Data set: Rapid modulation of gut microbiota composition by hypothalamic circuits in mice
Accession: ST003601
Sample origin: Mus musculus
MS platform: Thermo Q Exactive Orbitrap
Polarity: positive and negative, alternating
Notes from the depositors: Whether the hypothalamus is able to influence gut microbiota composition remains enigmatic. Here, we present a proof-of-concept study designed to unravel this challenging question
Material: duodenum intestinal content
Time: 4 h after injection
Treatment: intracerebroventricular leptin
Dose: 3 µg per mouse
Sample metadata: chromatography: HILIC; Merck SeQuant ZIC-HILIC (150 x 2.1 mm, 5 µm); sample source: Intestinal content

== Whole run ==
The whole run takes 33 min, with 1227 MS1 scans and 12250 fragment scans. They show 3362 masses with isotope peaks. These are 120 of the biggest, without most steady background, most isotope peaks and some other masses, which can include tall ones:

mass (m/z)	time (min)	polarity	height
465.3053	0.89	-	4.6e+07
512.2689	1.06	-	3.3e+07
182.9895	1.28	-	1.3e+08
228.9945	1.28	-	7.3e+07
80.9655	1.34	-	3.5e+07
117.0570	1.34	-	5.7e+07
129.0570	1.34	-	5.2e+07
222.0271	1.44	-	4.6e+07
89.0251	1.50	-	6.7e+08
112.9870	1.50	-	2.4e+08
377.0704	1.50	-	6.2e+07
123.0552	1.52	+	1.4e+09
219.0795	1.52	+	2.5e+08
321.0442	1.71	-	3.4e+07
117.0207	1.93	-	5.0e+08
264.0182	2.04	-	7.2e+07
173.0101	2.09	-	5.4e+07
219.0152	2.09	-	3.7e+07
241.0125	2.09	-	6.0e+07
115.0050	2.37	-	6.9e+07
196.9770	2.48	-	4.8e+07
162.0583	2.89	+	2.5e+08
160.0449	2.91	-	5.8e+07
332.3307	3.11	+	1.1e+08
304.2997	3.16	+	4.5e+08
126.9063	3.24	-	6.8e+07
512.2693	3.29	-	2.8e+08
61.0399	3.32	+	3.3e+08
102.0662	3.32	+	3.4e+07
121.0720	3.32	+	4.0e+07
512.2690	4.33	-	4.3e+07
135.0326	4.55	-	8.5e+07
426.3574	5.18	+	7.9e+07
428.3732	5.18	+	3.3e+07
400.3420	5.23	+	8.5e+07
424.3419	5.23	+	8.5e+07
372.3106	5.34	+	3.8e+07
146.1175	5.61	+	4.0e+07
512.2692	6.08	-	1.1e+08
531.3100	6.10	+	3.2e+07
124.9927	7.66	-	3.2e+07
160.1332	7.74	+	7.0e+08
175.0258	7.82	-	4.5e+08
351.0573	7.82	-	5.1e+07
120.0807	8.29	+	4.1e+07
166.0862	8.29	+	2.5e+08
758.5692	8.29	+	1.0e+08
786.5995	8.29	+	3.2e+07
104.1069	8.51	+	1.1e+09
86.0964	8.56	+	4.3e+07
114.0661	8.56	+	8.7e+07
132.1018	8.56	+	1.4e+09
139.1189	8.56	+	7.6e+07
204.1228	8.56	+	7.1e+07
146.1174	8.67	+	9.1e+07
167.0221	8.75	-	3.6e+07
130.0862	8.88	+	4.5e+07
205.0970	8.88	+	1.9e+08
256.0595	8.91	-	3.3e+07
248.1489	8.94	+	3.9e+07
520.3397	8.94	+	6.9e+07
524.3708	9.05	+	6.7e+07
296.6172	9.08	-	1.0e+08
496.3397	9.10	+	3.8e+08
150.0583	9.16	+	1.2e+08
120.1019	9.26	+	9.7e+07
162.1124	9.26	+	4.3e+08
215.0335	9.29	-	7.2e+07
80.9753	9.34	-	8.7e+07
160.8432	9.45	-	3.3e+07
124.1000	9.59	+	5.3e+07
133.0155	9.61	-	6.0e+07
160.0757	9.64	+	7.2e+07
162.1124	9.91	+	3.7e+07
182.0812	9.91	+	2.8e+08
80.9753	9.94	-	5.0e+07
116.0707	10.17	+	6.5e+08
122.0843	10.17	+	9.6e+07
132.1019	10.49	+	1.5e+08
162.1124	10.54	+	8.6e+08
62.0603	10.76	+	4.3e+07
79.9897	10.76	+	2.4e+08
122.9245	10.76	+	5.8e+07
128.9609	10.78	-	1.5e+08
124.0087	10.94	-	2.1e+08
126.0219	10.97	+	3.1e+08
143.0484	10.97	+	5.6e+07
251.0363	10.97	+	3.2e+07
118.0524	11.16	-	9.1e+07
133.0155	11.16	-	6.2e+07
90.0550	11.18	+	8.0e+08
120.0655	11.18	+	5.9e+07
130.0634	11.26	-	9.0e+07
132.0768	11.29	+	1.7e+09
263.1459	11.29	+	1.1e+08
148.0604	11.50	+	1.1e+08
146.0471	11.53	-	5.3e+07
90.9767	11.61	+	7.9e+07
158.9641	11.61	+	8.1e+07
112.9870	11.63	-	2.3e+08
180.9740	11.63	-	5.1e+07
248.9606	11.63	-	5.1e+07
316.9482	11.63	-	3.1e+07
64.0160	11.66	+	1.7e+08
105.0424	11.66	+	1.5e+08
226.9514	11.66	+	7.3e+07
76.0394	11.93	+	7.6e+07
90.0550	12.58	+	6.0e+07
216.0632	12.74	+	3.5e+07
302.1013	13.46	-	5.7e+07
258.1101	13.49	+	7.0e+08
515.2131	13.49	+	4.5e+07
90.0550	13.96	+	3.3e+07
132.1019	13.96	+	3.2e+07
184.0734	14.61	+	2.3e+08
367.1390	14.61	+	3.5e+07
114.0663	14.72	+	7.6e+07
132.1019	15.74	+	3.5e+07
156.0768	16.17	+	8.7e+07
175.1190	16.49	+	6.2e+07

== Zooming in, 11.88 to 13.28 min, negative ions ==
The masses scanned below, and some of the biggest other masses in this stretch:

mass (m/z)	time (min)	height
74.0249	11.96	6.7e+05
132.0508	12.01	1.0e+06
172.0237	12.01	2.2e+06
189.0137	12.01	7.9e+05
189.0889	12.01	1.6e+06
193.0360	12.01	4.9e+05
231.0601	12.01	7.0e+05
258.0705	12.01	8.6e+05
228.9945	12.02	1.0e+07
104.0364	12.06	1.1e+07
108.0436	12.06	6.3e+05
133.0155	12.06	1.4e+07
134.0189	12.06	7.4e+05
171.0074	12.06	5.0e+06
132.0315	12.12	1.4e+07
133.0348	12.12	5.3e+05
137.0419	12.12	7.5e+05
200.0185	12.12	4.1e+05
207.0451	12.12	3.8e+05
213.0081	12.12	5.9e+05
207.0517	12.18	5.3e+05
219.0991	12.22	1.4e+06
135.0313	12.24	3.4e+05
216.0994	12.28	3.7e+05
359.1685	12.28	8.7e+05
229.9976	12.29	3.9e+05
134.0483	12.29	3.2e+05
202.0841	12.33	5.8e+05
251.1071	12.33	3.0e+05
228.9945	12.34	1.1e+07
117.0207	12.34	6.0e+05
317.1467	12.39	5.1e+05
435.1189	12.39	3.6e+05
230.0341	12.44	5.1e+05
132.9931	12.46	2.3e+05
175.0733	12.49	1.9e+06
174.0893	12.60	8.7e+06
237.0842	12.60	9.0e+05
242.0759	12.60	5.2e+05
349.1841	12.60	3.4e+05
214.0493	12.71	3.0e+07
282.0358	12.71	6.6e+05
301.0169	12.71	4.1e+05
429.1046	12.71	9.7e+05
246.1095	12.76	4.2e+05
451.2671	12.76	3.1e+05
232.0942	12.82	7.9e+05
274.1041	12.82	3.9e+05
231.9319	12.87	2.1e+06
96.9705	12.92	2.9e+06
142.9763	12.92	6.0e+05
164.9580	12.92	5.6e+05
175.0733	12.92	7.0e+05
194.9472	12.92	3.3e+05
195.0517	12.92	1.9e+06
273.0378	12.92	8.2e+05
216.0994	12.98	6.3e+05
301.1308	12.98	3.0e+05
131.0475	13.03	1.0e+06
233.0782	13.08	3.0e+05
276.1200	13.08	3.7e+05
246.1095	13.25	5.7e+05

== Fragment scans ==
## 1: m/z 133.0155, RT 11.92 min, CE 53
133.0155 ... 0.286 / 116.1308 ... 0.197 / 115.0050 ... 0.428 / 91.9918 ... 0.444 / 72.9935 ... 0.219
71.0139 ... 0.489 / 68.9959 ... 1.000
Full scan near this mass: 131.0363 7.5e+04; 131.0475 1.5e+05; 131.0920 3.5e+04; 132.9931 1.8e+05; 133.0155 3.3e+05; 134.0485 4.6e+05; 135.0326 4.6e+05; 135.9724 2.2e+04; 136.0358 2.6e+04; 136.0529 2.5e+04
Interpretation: Tentative composition C5HN4O-. This scan alone may not settle the call. Much of the strong signal is not assigned to this ion.

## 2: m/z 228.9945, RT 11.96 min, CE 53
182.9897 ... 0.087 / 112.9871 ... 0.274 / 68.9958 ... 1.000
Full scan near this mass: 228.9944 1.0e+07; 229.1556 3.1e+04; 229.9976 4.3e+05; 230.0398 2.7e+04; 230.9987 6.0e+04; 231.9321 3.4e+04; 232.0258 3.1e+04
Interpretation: Tentative composition C4H3F6O4-.
Annotated peaks: 182.9897 C3HF6O2-; 68.9958 CF3-

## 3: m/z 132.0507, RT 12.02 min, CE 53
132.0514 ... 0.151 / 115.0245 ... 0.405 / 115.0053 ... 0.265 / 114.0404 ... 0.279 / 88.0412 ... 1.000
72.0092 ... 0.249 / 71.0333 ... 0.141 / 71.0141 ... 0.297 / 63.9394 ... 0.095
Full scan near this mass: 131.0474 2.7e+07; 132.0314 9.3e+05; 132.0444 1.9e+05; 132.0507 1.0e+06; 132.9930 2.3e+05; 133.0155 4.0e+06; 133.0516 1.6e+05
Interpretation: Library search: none. No confident formula. Mass differences fit NH3 to 115.0245. The spectrum may be mixed.

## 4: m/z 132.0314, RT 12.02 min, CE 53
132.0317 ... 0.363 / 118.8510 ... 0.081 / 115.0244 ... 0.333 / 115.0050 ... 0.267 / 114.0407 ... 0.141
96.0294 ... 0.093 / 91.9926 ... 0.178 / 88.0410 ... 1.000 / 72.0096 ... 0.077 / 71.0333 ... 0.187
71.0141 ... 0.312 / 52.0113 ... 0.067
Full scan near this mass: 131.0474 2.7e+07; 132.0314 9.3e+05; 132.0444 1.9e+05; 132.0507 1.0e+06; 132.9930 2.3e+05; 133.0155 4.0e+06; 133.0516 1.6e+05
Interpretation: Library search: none. No confident formula. Mass differences fit CO2 to 88.0410. Low-mass fragments fit 72.0096 C2H2NO2-, 71.0141 C3H3O2-. The spectrum may be mixed.

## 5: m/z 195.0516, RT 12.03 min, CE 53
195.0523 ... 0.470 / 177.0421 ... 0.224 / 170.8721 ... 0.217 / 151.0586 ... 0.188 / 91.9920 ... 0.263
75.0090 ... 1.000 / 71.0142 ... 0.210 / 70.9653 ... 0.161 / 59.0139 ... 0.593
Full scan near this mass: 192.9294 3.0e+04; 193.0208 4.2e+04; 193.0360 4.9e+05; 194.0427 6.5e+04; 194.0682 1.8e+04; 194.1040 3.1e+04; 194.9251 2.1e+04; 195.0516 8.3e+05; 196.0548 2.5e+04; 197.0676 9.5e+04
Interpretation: [M-H]- of C6H12O7; probably Gluconic acid, O=C(O)C(O)C(O)C(O)C(O)CO or a near isomer.
Annotated peaks: 195.0523 precursor; 75.0090 C2H3O3-; 71.0142 C3H3O2-; 59.0139 C2H3O2-

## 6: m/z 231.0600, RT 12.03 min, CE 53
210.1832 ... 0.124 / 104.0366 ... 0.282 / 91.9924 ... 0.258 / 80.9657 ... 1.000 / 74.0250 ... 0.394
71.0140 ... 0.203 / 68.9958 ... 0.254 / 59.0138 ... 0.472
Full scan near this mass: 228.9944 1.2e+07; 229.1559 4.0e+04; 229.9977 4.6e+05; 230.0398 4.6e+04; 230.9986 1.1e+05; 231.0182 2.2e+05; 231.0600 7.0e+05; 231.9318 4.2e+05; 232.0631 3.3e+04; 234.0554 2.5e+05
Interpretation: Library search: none. No confident formula. Low-mass fragments fit 74.0250 C2H4NO2-, 71.0140 C3H3O2-, 59.0138 C2H3O2-.

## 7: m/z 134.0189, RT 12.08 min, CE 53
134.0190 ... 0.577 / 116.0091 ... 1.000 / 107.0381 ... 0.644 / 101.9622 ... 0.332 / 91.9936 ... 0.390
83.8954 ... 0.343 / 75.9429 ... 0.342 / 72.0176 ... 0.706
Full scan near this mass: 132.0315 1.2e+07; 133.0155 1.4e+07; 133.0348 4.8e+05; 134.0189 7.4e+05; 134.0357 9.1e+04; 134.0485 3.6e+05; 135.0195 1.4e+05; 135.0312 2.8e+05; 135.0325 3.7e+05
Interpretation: Tentative composition C5HN4O-. The selected precursor is its M+1 isotope peak.

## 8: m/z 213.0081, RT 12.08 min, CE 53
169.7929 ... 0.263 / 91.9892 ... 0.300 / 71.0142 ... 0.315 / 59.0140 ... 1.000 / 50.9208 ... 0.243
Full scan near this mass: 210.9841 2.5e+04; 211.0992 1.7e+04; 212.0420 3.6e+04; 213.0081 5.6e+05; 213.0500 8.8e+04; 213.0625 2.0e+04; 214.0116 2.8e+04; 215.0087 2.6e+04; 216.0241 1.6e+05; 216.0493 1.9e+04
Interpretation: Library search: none. No confident formula. Low-mass fragments fit 71.0142 C3H3O2-, 59.0140 C2H3O2-.

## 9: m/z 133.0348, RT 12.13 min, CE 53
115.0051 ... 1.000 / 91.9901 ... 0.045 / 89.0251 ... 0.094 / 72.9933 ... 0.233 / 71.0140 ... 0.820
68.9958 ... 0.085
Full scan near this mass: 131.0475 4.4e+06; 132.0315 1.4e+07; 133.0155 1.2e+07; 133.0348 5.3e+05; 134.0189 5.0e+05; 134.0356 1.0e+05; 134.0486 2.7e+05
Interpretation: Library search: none. No confident formula. Low-mass fragments fit 71.0140 C3H3O2-. The spectrum may be mixed.

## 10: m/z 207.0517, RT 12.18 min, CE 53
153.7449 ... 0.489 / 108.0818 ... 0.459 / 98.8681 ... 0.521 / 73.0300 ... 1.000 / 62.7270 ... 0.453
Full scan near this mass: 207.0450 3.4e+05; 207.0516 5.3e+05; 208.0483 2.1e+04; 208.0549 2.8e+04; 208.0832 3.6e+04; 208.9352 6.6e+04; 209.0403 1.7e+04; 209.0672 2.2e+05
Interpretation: Ion formula C7H11O7-; adduct and structure open. This scan alone may not settle the call. Much of the strong signal is not assigned to this ion.

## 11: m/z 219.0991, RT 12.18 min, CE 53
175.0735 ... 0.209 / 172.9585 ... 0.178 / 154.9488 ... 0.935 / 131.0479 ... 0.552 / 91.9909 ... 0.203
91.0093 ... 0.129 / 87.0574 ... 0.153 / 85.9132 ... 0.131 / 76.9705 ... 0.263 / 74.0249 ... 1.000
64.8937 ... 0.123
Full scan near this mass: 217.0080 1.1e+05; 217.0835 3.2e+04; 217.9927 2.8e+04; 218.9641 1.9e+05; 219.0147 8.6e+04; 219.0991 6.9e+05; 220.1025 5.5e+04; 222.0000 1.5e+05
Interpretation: Tentatively threonyl-threonine, CC(O)C(N)C(=O)NC(C(=O)O)C(C)O or a related isomer (C8H16N2O5, [M-H]-). Much of the strong signal is not assigned to this ion.

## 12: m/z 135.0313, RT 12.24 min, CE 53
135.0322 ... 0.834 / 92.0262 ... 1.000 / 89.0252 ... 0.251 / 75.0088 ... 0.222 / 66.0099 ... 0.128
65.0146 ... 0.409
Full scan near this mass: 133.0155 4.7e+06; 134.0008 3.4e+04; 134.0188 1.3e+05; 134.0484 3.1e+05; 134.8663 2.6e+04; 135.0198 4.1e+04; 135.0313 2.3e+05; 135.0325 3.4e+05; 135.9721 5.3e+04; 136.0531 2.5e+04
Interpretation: Ion formula C5H3N4O-; adduct and structure open. This scan alone may not settle the call.
Annotated peaks: 135.0322 precursor; 92.0262 C4H2N3-; 65.0146 C3HN2-

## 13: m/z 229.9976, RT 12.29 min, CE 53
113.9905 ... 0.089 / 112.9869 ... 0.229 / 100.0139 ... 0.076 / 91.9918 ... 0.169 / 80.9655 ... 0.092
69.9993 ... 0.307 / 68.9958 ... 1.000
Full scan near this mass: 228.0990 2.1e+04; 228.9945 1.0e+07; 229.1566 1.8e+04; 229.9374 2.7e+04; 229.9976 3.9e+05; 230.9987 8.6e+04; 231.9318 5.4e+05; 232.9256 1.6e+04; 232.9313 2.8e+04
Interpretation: Tentative composition C4H3F6O4-. The selected precursor is its M+1 isotope peak.

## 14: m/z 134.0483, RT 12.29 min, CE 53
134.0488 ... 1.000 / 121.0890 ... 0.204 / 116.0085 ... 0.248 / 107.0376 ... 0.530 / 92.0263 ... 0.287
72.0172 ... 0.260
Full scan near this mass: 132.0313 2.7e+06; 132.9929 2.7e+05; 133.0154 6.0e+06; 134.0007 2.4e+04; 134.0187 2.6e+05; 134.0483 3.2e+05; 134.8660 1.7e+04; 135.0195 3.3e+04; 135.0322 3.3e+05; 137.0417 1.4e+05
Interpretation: Tentative composition C3H9N3OP-. Possibly formed in the source.
Annotated peaks: 134.0488 precursor; 107.0376 C2H8N2OP-; 92.0263 C2H7NOP-

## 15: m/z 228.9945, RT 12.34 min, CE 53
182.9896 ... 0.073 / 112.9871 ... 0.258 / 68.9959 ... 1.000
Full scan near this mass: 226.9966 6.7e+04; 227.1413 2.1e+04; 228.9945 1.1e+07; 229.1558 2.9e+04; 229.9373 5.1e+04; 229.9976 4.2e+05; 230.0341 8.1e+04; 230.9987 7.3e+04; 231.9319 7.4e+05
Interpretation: Tentative composition C4H3F6O4-.
Annotated peaks: 182.9896 C3HF6O2-; 68.9959 CF3-

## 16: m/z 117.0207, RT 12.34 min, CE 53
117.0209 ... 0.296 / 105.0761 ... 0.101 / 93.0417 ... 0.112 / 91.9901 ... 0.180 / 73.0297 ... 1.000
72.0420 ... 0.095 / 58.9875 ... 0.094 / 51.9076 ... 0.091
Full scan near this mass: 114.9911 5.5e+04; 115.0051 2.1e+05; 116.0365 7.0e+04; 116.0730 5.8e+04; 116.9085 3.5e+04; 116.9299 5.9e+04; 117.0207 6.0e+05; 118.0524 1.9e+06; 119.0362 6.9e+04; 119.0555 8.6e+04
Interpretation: Tentative composition C5HN4-. This ion alone may not settle the call.

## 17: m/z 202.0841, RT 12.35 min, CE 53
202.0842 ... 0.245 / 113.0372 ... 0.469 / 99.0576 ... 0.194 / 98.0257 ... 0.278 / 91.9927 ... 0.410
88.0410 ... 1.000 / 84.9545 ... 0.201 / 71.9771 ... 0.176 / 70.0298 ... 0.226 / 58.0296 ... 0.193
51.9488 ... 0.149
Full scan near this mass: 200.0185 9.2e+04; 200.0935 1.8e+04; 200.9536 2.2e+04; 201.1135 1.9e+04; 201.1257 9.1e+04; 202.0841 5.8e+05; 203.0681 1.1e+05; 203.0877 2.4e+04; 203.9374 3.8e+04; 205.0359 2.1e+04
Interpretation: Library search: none. No confident formula. Low-mass fragments fit 70.0298 C3H4NO-, 58.0296 C2H4NO-.

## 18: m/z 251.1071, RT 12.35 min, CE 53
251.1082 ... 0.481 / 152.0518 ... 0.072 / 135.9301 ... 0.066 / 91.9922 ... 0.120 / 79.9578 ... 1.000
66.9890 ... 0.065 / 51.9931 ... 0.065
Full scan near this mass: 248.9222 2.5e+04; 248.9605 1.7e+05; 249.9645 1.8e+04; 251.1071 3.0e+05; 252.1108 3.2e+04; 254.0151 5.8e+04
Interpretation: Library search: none. Candidate ion formulas, none certain: C9H19N2O4S- 0.20.

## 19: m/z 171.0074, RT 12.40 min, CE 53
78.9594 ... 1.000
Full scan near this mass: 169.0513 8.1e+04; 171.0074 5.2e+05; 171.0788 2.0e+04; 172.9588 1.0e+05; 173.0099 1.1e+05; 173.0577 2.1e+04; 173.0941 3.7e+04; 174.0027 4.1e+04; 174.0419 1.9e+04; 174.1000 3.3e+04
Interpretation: Likely inorganic or metal-containing ion.

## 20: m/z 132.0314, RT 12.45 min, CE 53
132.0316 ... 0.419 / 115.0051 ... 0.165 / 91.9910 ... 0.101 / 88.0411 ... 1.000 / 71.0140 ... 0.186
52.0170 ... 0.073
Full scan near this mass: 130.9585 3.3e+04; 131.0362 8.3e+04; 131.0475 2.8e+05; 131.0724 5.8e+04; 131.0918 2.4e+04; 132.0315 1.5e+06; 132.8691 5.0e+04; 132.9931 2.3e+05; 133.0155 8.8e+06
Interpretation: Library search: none. No confident formula. Mass differences fit NH3 to 115.0051, CO2 to 88.0411. Low-mass fragments fit 71.0140 C3H3O2-.

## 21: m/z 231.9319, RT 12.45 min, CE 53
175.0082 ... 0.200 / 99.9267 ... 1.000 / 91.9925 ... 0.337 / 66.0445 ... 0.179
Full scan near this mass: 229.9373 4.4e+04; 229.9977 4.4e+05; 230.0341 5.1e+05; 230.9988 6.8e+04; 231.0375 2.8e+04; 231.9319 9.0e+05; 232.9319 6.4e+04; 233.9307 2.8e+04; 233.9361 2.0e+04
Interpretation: Likely inorganic or metal-containing ion. This scan alone may not settle the call.

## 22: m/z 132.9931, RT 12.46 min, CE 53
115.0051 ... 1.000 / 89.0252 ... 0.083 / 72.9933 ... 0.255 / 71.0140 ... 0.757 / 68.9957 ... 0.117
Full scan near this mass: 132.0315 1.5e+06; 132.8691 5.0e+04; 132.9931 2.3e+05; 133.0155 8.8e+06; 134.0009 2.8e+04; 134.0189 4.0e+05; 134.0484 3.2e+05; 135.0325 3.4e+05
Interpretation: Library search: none. No confident formula. Low-mass fragments fit 71.0140 C3H3O2-. The spectrum may be mixed.

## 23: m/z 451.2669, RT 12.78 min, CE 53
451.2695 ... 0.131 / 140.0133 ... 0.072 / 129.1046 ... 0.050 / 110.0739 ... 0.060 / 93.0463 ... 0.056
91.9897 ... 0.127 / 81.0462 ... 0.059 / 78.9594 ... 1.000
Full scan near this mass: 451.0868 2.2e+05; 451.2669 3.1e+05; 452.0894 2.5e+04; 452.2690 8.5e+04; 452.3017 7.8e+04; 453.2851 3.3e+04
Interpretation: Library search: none. No confident formula. Low-mass fragments fit 93.0463 C5H5N2-, 81.0462 C4H5N2-.

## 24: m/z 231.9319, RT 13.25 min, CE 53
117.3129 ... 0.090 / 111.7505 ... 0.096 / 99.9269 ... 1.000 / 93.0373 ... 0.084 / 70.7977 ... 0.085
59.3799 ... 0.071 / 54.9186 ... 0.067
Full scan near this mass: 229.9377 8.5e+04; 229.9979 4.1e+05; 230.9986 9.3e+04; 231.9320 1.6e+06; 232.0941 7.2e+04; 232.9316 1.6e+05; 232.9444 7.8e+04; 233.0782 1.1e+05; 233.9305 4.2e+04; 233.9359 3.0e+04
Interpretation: Likely inorganic or metal-containing ion. This scan alone may not settle the call.

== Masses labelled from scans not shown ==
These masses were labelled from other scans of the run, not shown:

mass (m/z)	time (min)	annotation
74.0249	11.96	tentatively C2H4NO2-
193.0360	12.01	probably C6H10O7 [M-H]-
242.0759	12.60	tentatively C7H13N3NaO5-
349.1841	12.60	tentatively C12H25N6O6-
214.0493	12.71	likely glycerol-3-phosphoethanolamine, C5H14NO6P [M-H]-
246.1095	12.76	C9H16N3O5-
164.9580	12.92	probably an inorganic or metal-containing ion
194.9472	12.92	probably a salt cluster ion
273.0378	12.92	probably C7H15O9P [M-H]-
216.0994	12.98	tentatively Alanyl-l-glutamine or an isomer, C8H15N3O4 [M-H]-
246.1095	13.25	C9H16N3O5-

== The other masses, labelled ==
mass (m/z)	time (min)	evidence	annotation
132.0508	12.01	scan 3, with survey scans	probably an isotope peak of 131.0474
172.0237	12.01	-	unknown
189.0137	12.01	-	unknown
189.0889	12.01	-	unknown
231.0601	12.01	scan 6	unknown
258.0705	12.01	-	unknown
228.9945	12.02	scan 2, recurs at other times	tentatively C4H3F6O4- (perhaps background, or a peak's tail)
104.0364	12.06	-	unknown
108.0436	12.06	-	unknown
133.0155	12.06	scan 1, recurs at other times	tentatively C5HN4O- (the spectrum may be mixed) (perhaps background, or a peak's tail)
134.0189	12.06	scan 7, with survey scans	probably an isotope peak of 133.0155
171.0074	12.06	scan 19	probably an inorganic or metal-containing ion
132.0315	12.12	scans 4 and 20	unknown
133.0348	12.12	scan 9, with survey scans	probably an isotope peak of 132.0315
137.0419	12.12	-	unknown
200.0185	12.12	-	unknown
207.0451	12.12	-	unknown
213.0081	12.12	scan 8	unknown
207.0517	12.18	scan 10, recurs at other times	probably C7H11O7- (the spectrum may be mixed) (perhaps background, or a peak's tail)
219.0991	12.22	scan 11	tentatively threonyl-threonine or an isomer, C8H16N2O5 [M-H]- (the spectrum may be mixed)
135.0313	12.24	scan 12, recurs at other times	probably C5H3N4O- (perhaps background, or a peak's tail)
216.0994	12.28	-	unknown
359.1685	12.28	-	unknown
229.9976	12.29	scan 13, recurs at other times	perhaps an isotope peak of C4H3F6O4- (perhaps background, or a peak's tail)
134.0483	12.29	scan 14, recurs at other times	tentatively C3H9N3OP- (perhaps background, or a peak's tail)
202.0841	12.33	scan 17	unknown
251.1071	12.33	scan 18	unknown
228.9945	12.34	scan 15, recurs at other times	tentatively C4H3F6O4- (perhaps background, or a peak's tail)
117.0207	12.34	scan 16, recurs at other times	tentatively C5HN4- (perhaps background, or a peak's tail)
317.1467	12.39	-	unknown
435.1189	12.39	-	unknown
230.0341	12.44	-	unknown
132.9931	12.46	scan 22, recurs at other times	unknown (perhaps background, or a peak's tail)
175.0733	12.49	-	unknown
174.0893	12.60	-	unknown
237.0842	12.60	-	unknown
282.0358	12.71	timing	probably [M-H+HCOONa]- of the molecule that gives 214.0493 (likely glycerol-3-phosphoethanolamine)
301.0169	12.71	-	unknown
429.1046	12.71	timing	probably [2M-H]- of the molecule that gives 214.0493 (likely glycerol-3-phosphoethanolamine)
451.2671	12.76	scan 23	unknown
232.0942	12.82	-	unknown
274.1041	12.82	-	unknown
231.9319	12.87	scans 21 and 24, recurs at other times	probably an inorganic or metal-containing ion (perhaps background, or a peak's tail)
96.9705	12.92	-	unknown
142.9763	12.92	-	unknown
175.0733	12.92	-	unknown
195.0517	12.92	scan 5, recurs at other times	likely Gluconic acid or an isomer, C6H12O7 [M-H]- (perhaps background, or a peak's tail)
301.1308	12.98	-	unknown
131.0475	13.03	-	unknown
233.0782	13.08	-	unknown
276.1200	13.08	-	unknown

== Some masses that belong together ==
- At 12.71 min, 3 masses probably come from one molecule, likely glycerol-3-phosphoethanolamine (C5H14NO6P): 214.0493 [M-H]-, 282.0358 [M-H+HCOONa]- and 429.1046 [2M-H]-.